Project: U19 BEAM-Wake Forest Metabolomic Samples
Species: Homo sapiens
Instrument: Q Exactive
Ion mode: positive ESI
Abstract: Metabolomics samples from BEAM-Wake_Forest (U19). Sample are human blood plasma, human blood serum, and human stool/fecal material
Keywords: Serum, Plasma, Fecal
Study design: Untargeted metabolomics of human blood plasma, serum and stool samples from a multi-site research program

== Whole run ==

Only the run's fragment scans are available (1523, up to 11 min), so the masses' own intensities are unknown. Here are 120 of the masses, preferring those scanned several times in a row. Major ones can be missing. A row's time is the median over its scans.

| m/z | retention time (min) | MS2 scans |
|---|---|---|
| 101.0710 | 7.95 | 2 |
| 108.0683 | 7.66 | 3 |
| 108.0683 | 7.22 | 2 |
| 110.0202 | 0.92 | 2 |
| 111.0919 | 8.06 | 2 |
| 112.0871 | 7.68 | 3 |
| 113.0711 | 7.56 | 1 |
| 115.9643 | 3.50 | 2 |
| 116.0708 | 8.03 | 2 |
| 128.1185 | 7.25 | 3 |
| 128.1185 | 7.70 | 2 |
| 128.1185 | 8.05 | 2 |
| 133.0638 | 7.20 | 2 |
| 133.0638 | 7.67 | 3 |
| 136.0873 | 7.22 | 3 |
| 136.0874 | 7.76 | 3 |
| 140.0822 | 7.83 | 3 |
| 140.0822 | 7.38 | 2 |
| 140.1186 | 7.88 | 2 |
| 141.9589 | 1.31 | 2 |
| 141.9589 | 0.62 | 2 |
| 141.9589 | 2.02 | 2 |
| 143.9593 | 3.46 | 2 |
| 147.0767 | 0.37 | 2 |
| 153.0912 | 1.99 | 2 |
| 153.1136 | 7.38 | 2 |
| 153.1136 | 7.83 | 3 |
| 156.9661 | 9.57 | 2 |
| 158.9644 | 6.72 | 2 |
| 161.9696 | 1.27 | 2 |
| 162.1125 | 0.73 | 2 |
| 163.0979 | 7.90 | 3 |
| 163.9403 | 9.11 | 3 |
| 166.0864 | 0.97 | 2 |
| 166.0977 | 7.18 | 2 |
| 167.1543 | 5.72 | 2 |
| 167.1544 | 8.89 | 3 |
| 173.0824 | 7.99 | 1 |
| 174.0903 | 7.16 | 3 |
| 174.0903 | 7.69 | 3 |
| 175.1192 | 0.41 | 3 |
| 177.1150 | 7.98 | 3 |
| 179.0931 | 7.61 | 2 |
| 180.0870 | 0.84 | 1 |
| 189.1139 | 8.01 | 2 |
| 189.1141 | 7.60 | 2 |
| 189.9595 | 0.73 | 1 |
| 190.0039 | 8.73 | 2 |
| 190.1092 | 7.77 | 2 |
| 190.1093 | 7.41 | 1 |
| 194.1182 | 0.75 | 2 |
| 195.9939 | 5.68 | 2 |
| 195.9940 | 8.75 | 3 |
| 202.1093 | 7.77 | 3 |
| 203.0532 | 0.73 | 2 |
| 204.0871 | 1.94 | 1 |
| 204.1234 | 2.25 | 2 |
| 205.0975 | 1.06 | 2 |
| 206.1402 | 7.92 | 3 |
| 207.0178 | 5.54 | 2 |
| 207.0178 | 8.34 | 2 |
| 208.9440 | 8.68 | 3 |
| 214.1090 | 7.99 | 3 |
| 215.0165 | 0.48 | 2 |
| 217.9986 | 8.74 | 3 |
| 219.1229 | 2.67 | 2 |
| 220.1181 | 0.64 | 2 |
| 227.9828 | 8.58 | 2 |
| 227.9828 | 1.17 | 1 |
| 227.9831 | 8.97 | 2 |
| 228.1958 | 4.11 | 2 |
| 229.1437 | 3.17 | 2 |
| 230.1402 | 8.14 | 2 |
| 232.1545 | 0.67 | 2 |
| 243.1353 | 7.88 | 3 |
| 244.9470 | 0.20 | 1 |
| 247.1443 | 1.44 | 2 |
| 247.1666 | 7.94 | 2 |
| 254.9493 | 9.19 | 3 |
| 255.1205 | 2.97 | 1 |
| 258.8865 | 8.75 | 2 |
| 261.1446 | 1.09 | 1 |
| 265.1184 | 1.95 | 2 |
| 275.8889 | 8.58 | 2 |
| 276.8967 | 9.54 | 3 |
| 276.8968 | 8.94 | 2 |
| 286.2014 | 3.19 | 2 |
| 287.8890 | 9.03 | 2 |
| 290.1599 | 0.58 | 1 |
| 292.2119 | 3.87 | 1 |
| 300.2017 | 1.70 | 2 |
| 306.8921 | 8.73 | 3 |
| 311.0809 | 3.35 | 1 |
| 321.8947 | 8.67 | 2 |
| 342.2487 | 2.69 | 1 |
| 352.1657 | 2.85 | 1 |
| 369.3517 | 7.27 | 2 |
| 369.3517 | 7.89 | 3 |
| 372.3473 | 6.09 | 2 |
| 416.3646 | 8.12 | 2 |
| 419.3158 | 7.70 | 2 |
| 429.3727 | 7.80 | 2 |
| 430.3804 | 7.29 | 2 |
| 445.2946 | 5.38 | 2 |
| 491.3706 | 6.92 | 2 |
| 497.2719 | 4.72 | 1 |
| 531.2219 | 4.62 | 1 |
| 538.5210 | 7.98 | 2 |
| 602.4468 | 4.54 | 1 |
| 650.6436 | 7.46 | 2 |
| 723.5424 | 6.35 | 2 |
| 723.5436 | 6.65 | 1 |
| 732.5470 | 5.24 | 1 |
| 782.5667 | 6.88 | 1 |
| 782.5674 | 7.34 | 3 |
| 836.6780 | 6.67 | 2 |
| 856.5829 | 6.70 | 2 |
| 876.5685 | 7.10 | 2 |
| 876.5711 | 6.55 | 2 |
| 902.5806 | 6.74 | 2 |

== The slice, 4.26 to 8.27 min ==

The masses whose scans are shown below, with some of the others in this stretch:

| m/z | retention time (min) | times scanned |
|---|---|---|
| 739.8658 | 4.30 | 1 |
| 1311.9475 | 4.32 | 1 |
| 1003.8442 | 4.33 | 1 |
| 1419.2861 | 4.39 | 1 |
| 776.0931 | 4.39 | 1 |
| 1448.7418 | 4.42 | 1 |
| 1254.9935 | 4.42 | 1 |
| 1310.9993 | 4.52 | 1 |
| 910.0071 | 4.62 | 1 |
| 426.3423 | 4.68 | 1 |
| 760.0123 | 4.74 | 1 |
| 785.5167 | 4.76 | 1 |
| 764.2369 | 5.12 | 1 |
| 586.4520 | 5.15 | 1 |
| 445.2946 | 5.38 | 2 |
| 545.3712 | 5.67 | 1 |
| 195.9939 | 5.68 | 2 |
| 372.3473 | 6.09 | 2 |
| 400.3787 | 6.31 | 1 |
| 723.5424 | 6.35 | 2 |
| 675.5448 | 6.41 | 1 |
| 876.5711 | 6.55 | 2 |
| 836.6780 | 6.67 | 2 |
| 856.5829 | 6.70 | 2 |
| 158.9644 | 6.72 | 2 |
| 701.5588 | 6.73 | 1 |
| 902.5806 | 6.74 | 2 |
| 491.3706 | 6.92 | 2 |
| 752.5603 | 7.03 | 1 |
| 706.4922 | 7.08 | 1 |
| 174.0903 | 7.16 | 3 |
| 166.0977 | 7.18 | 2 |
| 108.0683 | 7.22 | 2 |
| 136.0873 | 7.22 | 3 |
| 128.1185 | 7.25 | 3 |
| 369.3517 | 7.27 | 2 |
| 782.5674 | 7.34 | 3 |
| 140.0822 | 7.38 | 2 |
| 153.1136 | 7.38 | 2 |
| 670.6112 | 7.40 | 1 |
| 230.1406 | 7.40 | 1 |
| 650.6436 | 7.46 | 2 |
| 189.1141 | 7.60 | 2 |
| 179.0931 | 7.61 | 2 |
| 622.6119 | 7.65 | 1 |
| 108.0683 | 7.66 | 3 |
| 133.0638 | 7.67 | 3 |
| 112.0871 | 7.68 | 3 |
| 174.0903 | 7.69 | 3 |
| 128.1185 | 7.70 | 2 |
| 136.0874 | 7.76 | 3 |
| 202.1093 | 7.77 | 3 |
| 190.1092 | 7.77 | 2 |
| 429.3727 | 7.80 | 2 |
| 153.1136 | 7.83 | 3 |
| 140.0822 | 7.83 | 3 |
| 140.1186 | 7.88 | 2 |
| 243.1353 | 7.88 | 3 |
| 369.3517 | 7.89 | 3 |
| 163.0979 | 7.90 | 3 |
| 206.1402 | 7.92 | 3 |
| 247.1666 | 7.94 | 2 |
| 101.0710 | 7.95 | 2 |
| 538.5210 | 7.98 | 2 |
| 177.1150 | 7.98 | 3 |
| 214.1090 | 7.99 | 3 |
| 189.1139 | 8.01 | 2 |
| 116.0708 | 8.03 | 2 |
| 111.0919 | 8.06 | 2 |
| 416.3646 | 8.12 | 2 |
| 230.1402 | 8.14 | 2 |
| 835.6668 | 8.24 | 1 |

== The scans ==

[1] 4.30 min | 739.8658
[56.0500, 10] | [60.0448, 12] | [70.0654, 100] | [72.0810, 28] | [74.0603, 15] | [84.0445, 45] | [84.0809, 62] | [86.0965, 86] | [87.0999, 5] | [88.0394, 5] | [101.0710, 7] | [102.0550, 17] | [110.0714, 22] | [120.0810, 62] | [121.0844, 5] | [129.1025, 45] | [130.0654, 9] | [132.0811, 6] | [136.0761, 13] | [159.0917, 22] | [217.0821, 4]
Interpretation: Fragments with one fitting formula: 159.0917 C10H11N2+, 136.0761 C8H10NO+, 132.0811 C9H10N+, 130.0654 C9H8N+, 129.1025 C6H13N2O+, 120.0810 C8H10N+, 110.0714 C5H8N3+, 102.0550 C4H8NO2+, 101.0710 C4H9N2O+, 88.0394 C3H6NO2+, 86.0965 C5H12N+, 84.0809 C5H10N+, 84.0445 C4H6NO+, 74.0603 C3H8NO+, 72.0810 C4H10N+, 70.0654 C4H8N+, 60.0448 C2H6NO+, 56.0500 C3H6N+.

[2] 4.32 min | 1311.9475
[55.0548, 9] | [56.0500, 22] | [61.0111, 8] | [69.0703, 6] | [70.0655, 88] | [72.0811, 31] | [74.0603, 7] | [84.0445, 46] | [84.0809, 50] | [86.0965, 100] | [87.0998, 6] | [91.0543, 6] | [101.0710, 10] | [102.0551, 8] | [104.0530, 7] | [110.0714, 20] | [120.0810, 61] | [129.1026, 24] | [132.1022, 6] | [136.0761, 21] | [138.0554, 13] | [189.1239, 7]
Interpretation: Fragments with one fitting formula: 138.0554 C7H8NO2+, 136.0761 C8H10NO+, 132.1022 C6H14NO2+, 129.1026 C6H13N2O+, 120.0810 C8H10N+, 110.0714 C5H8N3+, 102.0551 C4H8NO2+, 101.0710 C4H9N2O+, 91.0543 C7H7+, 86.0965 C5H12N+, 84.0809 C5H10N+, 84.0445 C4H6NO+, 74.0603 C3H8NO+, 72.0811 C4H10N+, 70.0655 C4H8N+, 69.0703 C5H9+, 56.0500 C3H6N+, 55.0548 C4H7+.

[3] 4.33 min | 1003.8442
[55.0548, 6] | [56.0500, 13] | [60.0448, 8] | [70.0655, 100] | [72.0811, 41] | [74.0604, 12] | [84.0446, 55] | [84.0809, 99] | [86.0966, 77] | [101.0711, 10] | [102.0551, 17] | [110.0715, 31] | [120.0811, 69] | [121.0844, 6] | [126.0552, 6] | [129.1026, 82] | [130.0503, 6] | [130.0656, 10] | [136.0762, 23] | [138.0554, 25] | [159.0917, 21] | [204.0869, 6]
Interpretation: Fragments with one fitting formula: 159.0917 C10H11N2+, 138.0554 C7H8NO2+, 136.0762 C8H10NO+, 130.0656 C9H8N+, 130.0503 C5H8NO3+, 129.1026 C6H13N2O+, 126.0552 C6H8NO2+, 120.0811 C8H10N+, 110.0715 C5H8N3+, 102.0551 C4H8NO2+, 101.0711 C4H9N2O+, 86.0966 C5H12N+, 84.0809 C5H10N+, 84.0446 C4H6NO+, 74.0604 C3H8NO+, 72.0811 C4H10N+, 70.0655 C4H8N+, 60.0448 C2H6NO+, 56.0500 C3H6N+, 55.0548 C4H7+.

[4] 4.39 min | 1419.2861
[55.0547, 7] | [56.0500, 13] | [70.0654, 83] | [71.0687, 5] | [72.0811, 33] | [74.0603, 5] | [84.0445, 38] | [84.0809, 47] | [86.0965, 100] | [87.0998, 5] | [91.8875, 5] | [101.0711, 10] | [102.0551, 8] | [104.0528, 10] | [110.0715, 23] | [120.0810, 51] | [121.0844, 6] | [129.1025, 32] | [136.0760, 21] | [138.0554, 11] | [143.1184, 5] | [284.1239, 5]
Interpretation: Fragments with one fitting formula: 143.1184 C7H15N2O+, 138.0554 C7H8NO2+, 136.0760 C8H10NO+, 129.1025 C6H13N2O+, 120.0810 C8H10N+, 110.0715 C5H8N3+, 102.0551 C4H8NO2+, 101.0711 C4H9N2O+, 86.0965 C5H12N+, 84.0809 C5H10N+, 84.0445 C4H6NO+, 74.0603 C3H8NO+, 72.0811 C4H10N+, 70.0654 C4H8N+, 56.0500 C3H6N+, 55.0547 C4H7+.

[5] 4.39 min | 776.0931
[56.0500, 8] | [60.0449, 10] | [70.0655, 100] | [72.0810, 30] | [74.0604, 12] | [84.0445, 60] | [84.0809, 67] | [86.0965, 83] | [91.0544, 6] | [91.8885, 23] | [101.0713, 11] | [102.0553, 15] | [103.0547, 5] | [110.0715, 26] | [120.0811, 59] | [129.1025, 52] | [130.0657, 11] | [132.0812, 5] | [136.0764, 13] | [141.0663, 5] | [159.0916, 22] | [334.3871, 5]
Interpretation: Fragments with one fitting formula: 159.0916 C10H11N2+, 130.0657 C9H8N+, 129.1025 C6H13N2O+, 120.0811 C8H10N+, 110.0715 C5H8N3+, 102.0553 C4H8NO2+, 101.0713 C4H9N2O+, 91.0544 C7H7+, 86.0965 C5H12N+, 84.0809 C5H10N+, 84.0445 C4H6NO+, 74.0604 C3H8NO+, 72.0810 C4H10N+, 70.0655 C4H8N+, 60.0449 C2H6NO+, 56.0500 C3H6N+.

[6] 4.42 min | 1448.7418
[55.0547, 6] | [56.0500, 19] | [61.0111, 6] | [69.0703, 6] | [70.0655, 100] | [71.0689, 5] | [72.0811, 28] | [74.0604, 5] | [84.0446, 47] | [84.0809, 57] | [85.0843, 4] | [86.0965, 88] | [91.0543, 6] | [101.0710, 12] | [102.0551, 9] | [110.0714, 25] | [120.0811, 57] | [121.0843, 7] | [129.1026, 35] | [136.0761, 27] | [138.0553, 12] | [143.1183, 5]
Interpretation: Fragments with one fitting formula: 143.1183 C7H15N2O+, 138.0553 C7H8NO2+, 136.0761 C8H10NO+, 129.1026 C6H13N2O+, 120.0811 C8H10N+, 110.0714 C5H8N3+, 102.0551 C4H8NO2+, 101.0710 C4H9N2O+, 91.0543 C7H7+, 86.0965 C5H12N+, 84.0809 C5H10N+, 84.0446 C4H6NO+, 72.0811 C4H10N+, 70.0655 C4H8N+, 69.0703 C5H9+, 56.0500 C3H6N+, 55.0547 C4H7+.

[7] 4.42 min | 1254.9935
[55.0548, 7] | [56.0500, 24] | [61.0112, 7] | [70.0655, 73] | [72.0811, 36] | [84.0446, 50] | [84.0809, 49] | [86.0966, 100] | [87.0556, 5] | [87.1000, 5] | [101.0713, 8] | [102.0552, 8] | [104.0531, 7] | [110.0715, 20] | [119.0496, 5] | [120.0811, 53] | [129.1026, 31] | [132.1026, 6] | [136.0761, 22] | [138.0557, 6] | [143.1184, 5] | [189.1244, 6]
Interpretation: Fragments with one fitting formula: 143.1184 C7H15N2O+, 136.0761 C8H10NO+, 132.1026 C6H14NO2+, 129.1026 C6H13N2O+, 120.0811 C8H10N+, 110.0715 C5H8N3+, 102.0552 C4H8NO2+, 101.0713 C4H9N2O+, 86.0966 C5H12N+, 84.0809 C5H10N+, 84.0446 C4H6NO+, 72.0811 C4H10N+, 70.0655 C4H8N+, 56.0500 C3H6N+.

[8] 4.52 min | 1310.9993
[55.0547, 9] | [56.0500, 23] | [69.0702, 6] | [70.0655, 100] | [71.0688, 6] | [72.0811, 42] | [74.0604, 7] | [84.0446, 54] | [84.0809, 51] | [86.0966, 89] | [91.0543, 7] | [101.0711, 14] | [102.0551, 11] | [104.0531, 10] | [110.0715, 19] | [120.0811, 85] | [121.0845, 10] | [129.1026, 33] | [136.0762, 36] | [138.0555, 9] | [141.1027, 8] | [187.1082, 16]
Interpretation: Fragments with one fitting formula: 141.1027 C7H13N2O+, 138.0555 C7H8NO2+, 136.0762 C8H10NO+, 129.1026 C6H13N2O+, 120.0811 C8H10N+, 110.0715 C5H8N3+, 102.0551 C4H8NO2+, 101.0711 C4H9N2O+, 91.0543 C7H7+, 86.0966 C5H12N+, 84.0809 C5H10N+, 84.0446 C4H6NO+, 74.0604 C3H8NO+, 72.0811 C4H10N+, 70.0655 C4H8N+, 69.0702 C5H9+, 56.0500 C3H6N+, 55.0547 C4H7+.

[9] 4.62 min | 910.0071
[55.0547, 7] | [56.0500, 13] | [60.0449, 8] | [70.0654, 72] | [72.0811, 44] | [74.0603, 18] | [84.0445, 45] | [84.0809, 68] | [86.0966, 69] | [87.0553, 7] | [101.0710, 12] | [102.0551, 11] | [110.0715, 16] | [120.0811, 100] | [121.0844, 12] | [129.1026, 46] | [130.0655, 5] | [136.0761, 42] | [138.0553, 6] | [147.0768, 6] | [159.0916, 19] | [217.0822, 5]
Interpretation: Fragments with one fitting formula: 159.0916 C10H11N2+, 147.0768 C5H11N2O3+, 138.0553 C7H8NO2+, 136.0761 C8H10NO+, 130.0655 C9H8N+, 129.1026 C6H13N2O+, 120.0811 C8H10N+, 110.0715 C5H8N3+, 102.0551 C4H8NO2+, 101.0710 C4H9N2O+, 87.0553 C3H7N2O+, 86.0966 C5H12N+, 84.0809 C5H10N+, 84.0445 C4H6NO+, 74.0603 C3H8NO+, 72.0811 C4H10N+, 70.0654 C4H8N+, 60.0449 C2H6NO+, 56.0500 C3H6N+, 55.0547 C4H7+.

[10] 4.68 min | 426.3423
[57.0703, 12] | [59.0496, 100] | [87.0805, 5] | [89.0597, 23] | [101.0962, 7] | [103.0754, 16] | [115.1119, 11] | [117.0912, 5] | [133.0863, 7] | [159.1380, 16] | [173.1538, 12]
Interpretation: Likely formula C21H44O7 ([M+NH4]+, ion C21H48NO7+). Likely class: Organooxygen compounds.
Peak formulas, by exact mass:
- m/z 57.0703 C4H9+
- m/z 59.0496 C3H7O+
- m/z 87.0805 C5H11O+
- m/z 89.0597 C4H9O2+
- m/z 101.0962 C6H13O+
- m/z 103.0754 C5H11O2+
- m/z 115.1119 C7H15O+
- m/z 117.0912 C6H13O2+
- m/z 133.0863 C6H13O3+
- m/z 159.1380 C9H19O2+
- m/z 173.1538 C10H21O2+

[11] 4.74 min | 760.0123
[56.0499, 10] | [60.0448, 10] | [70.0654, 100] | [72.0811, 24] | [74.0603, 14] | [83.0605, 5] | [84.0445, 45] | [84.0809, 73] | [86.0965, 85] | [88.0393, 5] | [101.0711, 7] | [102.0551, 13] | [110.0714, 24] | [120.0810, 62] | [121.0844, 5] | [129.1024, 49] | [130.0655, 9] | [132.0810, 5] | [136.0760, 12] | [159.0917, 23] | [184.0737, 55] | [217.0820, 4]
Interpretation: Fragments with one fitting formula: 159.0917 C10H11N2+, 136.0760 C8H10NO+, 132.0810 C9H10N+, 130.0655 C9H8N+, 129.1024 C6H13N2O+, 120.0810 C8H10N+, 110.0714 C5H8N3+, 102.0551 C4H8NO2+, 101.0711 C4H9N2O+, 88.0393 C3H6NO2+, 86.0965 C5H12N+, 84.0809 C5H10N+, 84.0445 C4H6NO+, 74.0603 C3H8NO+, 72.0811 C4H10N+, 70.0654 C4H8N+, 60.0448 C2H6NO+, 56.0499 C3H6N+.

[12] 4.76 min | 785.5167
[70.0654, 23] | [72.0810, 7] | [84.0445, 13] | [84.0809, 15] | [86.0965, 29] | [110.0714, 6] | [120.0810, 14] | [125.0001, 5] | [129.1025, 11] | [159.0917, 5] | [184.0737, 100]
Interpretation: Fragments with one fitting formula: 159.0917 C10H11N2+, 129.1025 C6H13N2O+, 120.0810 C8H10N+, 110.0714 C5H8N3+, 86.0965 C5H12N+, 84.0809 C5H10N+, 84.0445 C4H6NO+, 72.0810 C4H10N+, 70.0654 C4H8N+.

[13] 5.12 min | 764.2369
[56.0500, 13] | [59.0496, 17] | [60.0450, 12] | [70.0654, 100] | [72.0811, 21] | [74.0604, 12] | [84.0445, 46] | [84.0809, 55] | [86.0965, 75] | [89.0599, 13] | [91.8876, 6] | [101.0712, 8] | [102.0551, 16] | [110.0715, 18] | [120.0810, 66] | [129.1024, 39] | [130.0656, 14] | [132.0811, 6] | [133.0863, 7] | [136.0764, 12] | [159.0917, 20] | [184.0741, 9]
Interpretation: Fragments with one fitting formula: 159.0917 C10H11N2+, 136.0764 C8H10NO+, 133.0863 C6H13O3+, 132.0811 C9H10N+, 130.0656 C9H8N+, 129.1024 C6H13N2O+, 120.0810 C8H10N+, 110.0715 C5H8N3+, 102.0551 C4H8NO2+, 101.0712 C4H9N2O+, 89.0599 C4H9O2+, 86.0965 C5H12N+, 84.0809 C5H10N+, 84.0445 C4H6NO+, 74.0604 C3H8NO+, 72.0811 C4H10N+, 70.0654 C4H8N+, 60.0450 C2H6NO+, 59.0496 C3H7O+, 56.0500 C3H6N+.

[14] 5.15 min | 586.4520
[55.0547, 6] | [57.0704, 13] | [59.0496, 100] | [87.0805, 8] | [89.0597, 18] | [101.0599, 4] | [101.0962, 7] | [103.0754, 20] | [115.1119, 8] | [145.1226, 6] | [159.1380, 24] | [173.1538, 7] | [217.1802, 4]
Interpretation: Likely formula C29H60O10 ([M+NH4]+, ion C29H64NO10+). Likely class: Organooxygen compounds.
Peak formulas, by exact mass:
- m/z 55.0547 C4H7+
- m/z 57.0704 C4H9+
- m/z 59.0496 C3H7O+
- m/z 87.0805 C5H11O+
- m/z 89.0597 C4H9O2+
- m/z 101.0599 C5H9O2+
- m/z 101.0962 C6H13O+
- m/z 103.0754 C5H11O2+
- m/z 115.1119 C7H15O+
- m/z 145.1226 C8H17O2+
- m/z 159.1380 C9H19O2+
- m/z 173.1538 C10H21O2+
- m/z 217.1802 C12H25O3+

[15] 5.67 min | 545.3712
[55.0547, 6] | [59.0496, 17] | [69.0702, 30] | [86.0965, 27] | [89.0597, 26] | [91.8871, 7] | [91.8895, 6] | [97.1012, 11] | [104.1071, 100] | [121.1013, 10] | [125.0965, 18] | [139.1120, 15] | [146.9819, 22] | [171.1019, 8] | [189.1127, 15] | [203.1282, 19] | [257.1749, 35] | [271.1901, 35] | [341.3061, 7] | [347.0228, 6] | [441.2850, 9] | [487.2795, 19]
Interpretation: Fragments with one fitting formula: 171.1019 C9H15O3+, 139.1120 C9H15O+, 125.0965 C8H13O+, 121.1013 C9H13+, 104.1071 C5H14NO+, 97.1012 C7H13+, 89.0597 C4H9O2+, 86.0965 C5H12N+, 69.0702 C5H9+, 59.0496 C3H7O+, 55.0547 C4H7+.

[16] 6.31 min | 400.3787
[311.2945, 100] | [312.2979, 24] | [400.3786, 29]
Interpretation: Composition C24H50NO3+; not identified further.
Ranked candidates for C24H50NO3 [M]+:
- 2-hydroxyethyl-dimethyl-(2-octadecanoyloxyethyl)azanium, CCCCCCCCCCCCCCCCCC(=O)OCC[N+](C)(C)CCO (0.42)
- not listed (0.58)
Peak formulas, by exact mass:
- m/z 311.2945 C20H39O2+ loss of C4H11NO
- m/z 400.3786 C24H50NO3+ precursor

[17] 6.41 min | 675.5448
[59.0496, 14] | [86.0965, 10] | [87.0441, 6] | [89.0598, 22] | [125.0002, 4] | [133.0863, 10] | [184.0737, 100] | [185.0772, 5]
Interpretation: SM 32:1;O2, C37H75N2O6P, [M+H]+; sphingomyelin by its class-specific fragments.
Peak formulas, by exact mass:
- m/z 59.0496 C3H7O+
- m/z 86.0965 C5H12N+
- m/z 87.0441 C4H7O2+
- m/z 125.0002 C2H6O4P+
- m/z 184.0737 C5H15NO4P+

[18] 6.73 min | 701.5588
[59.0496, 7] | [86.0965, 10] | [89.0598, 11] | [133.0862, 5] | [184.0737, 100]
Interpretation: Level 3: SM 34:2;O2 | C39H77N2O6P | [M+H]+.
Peak formulas, by exact mass:
- m/z 59.0496 C3H7O+
- m/z 86.0965 C5H12N+
- m/z 184.0737 C5H15NO4P+

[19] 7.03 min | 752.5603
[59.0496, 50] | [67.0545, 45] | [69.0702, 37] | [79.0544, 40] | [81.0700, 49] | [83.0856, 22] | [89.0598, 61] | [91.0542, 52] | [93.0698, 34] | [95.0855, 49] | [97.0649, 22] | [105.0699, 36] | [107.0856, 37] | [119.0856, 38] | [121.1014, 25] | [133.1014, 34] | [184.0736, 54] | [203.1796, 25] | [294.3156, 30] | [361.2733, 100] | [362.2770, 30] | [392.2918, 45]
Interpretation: Composition C43H79NO7P+; not identified further. Likely class: Glycerophospholipids.
Peak formulas, by exact mass:
- m/z 59.0496 C3H7O+
- m/z 67.0545 C5H7+
- m/z 69.0702 C5H9+
- m/z 79.0544 C6H7+
- m/z 81.0700 C6H9+
- m/z 83.0856 C6H11+
- m/z 91.0542 C7H7+
- m/z 93.0698 C7H9+
- m/z 95.0855 C7H11+
- m/z 97.0649 C6H9O+
- m/z 105.0699 C8H9+
- m/z 107.0856 C8H11+
- m/z 119.0856 C9H11+
- m/z 121.1014 C9H13+
- m/z 133.1014 C10H13+
- m/z 184.0736 C5H15NO4P+
- m/z 203.1796 C15H23+
- m/z 294.3156 C20H40N+
- m/z 361.2733 C23H37O3+
- m/z 392.2918 C20H43NO4P+

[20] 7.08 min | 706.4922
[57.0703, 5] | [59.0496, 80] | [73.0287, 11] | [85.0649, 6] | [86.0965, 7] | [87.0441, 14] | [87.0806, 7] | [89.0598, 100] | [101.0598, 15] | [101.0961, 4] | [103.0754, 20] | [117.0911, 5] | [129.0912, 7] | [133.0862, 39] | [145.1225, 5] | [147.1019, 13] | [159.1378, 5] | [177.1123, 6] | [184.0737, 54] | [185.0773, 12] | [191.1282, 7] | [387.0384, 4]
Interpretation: Fragments with one fitting formula: 147.1019 C7H15O3+, 133.0862 C6H13O3+, 129.0912 C7H13O2+, 103.0754 C5H11O2+, 101.0598 C5H9O2+, 89.0598 C4H9O2+, 87.0806 C5H11O+, 87.0441 C4H7O2+, 86.0965 C5H12N+, 85.0649 C5H9O+, 73.0287 C3H5O2+, 59.0496 C3H7O+, 57.0703 C4H9+.

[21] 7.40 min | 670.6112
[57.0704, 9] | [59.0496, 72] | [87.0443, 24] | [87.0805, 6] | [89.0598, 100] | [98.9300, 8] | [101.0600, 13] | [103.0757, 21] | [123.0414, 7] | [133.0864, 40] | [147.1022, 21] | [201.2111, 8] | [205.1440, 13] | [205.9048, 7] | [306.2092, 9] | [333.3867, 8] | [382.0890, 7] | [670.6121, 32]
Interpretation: Likely the lipid Cer 42:2;O2 (C42H81NO3, [M+Na]+). This ion alone may not settle the call.
Peak formulas, by exact mass:
- m/z 57.0704 C4H9+
- m/z 59.0496 C3H7O+
- m/z 87.0443 C4H7O2+
- m/z 87.0805 C5H11O+
- m/z 101.0600 C5H9O2+
- m/z 103.0757 C5H11O2+
- m/z 123.0414 C5H8NaO2+
- m/z 147.1022 C7H15O3+
- m/z 670.6121 C42H81NNaO3+ precursor

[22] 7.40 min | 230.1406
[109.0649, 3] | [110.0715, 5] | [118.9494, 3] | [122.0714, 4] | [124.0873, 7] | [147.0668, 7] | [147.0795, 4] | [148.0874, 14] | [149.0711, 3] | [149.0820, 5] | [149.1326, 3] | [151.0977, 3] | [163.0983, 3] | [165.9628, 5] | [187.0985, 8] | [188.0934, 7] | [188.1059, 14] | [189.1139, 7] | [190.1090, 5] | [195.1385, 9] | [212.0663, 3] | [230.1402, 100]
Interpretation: Ion formula probably C12H16N5+. A better scan would help confirm this.
Peak formulas, by exact mass:
- m/z 110.0715 C5H8N3+
- m/z 122.0714 C6H8N3+
- m/z 124.0873 C6H10N3+
- m/z 147.0668 C7H7N4+ loss of C5H9N
- m/z 147.0795 C8H9N3+•
- m/z 148.0874 C8H10N3+ loss of C4H6N2
- m/z 149.0820 C7H9N4+ loss of C5H7N
- m/z 151.0977 C7H11N4+ loss of C5H5N
- m/z 163.0983 C8H11N4+ loss of C4H5N
- m/z 187.0985 C10H11N4+ loss of C2H5N
- m/z 188.0934 C9H10N5+ loss of C3H6
- m/z 188.1059 C10H12N4+•
- m/z 189.1139 C10H13N4+ loss of C2H3N
- m/z 190.1090 C9H12N5+ loss of C3H4
- m/z 230.1402 C12H16N5+ precursor

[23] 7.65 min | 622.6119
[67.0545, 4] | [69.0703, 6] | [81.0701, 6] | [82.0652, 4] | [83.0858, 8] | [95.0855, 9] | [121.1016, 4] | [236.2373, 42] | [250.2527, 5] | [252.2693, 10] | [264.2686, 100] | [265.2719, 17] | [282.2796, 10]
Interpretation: Level 3: Cer 40:1;O2 | C40H79NO3 | [M+H]+.
Peak formulas, by exact mass:
- m/z 67.0545 C5H7+
- m/z 69.0703 C5H9+
- m/z 81.0701 C6H9+
- m/z 82.0652 C5H8N+
- m/z 83.0858 C6H11+
- m/z 95.0855 C7H11+
- m/z 121.1016 C9H13+
- m/z 236.2373 C16H30N+
- m/z 250.2527 C17H32N+
- m/z 252.2693 C17H34N+
- m/z 264.2686 C18H34N+
- m/z 282.2796 C18H36NO+

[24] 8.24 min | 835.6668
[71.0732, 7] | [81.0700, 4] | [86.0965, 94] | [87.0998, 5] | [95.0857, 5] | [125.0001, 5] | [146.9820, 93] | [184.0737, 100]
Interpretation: Ion formula probably C47H93N2NaO6P+.
Peak formulas, by exact mass:
- m/z 81.0700 C6H9+
- m/z 86.0965 C5H12N+
- m/z 95.0857 C7H11+
- m/z 146.9820 C2H5NaO4P+

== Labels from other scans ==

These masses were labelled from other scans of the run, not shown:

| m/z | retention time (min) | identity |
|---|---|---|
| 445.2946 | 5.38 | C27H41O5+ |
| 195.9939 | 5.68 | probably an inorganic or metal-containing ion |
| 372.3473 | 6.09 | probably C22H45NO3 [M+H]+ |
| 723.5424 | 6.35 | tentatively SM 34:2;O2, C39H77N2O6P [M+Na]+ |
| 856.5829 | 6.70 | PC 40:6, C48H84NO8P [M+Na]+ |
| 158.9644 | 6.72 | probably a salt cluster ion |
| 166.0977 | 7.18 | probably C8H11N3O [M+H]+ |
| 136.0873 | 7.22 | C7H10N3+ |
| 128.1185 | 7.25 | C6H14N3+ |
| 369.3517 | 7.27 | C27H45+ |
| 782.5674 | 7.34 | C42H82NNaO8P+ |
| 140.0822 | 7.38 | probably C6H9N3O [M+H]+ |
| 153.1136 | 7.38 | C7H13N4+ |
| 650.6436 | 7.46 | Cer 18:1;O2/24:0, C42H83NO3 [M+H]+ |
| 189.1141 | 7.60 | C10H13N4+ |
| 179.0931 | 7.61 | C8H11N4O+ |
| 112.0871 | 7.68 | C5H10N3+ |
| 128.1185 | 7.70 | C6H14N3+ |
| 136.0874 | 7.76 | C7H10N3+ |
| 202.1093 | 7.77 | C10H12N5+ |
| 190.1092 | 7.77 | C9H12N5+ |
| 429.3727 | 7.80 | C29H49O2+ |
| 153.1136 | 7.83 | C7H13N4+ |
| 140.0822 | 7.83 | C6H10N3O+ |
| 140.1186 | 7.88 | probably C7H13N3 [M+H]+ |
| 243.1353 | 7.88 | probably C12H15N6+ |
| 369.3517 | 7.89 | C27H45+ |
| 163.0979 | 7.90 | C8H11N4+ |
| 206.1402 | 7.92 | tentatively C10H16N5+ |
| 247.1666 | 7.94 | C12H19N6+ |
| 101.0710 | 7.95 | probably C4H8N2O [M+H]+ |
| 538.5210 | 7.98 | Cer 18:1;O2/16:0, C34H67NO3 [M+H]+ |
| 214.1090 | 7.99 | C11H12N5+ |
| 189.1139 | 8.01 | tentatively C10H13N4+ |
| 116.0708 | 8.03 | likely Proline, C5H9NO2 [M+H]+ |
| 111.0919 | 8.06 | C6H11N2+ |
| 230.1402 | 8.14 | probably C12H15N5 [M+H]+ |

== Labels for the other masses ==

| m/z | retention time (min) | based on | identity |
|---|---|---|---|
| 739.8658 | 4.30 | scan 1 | unlabelled |
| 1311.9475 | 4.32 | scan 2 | unlabelled |
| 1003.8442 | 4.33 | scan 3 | unlabelled |
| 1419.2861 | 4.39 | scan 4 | unlabelled |
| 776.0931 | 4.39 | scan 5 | unlabelled |
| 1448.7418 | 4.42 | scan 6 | unlabelled |
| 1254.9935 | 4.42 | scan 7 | unlabelled |
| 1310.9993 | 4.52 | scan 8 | unlabelled |
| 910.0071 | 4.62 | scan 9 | unlabelled |
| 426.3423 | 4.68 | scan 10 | probably C21H44O7 [M+NH4]+ |
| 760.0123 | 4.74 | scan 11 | unlabelled |
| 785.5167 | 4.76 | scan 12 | unlabelled |
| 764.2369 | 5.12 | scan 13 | unlabelled |
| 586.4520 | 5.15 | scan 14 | probably C29H60O10 [M+NH4]+, in a PEG-type series, so probably a contaminant |
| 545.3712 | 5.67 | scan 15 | unlabelled |
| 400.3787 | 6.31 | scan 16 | C24H50NO3+ |
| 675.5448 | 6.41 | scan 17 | SM 32:1;O2, C37H75N2O6P [M+H]+ |
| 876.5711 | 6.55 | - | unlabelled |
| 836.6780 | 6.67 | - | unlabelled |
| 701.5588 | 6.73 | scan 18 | SM 34:2;O2, C39H77N2O6P [M+H]+ |
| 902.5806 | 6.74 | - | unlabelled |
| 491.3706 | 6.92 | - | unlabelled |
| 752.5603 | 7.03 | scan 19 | C43H79NO7P+ |
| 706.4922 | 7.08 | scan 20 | unlabelled |
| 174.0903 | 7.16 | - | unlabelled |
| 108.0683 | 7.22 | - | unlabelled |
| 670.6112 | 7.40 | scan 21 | likely Cer 42:2;O2, C42H81NO3 [M+Na]+ |
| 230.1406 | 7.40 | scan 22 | tentatively C12H16N5+ |
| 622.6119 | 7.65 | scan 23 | Cer 40:1;O2, C40H79NO3 [M+H]+ |
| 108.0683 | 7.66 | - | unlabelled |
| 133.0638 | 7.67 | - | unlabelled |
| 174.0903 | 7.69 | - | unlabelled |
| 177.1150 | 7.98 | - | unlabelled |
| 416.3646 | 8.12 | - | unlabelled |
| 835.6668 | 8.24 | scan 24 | tentatively C47H93N2NaO6P+ |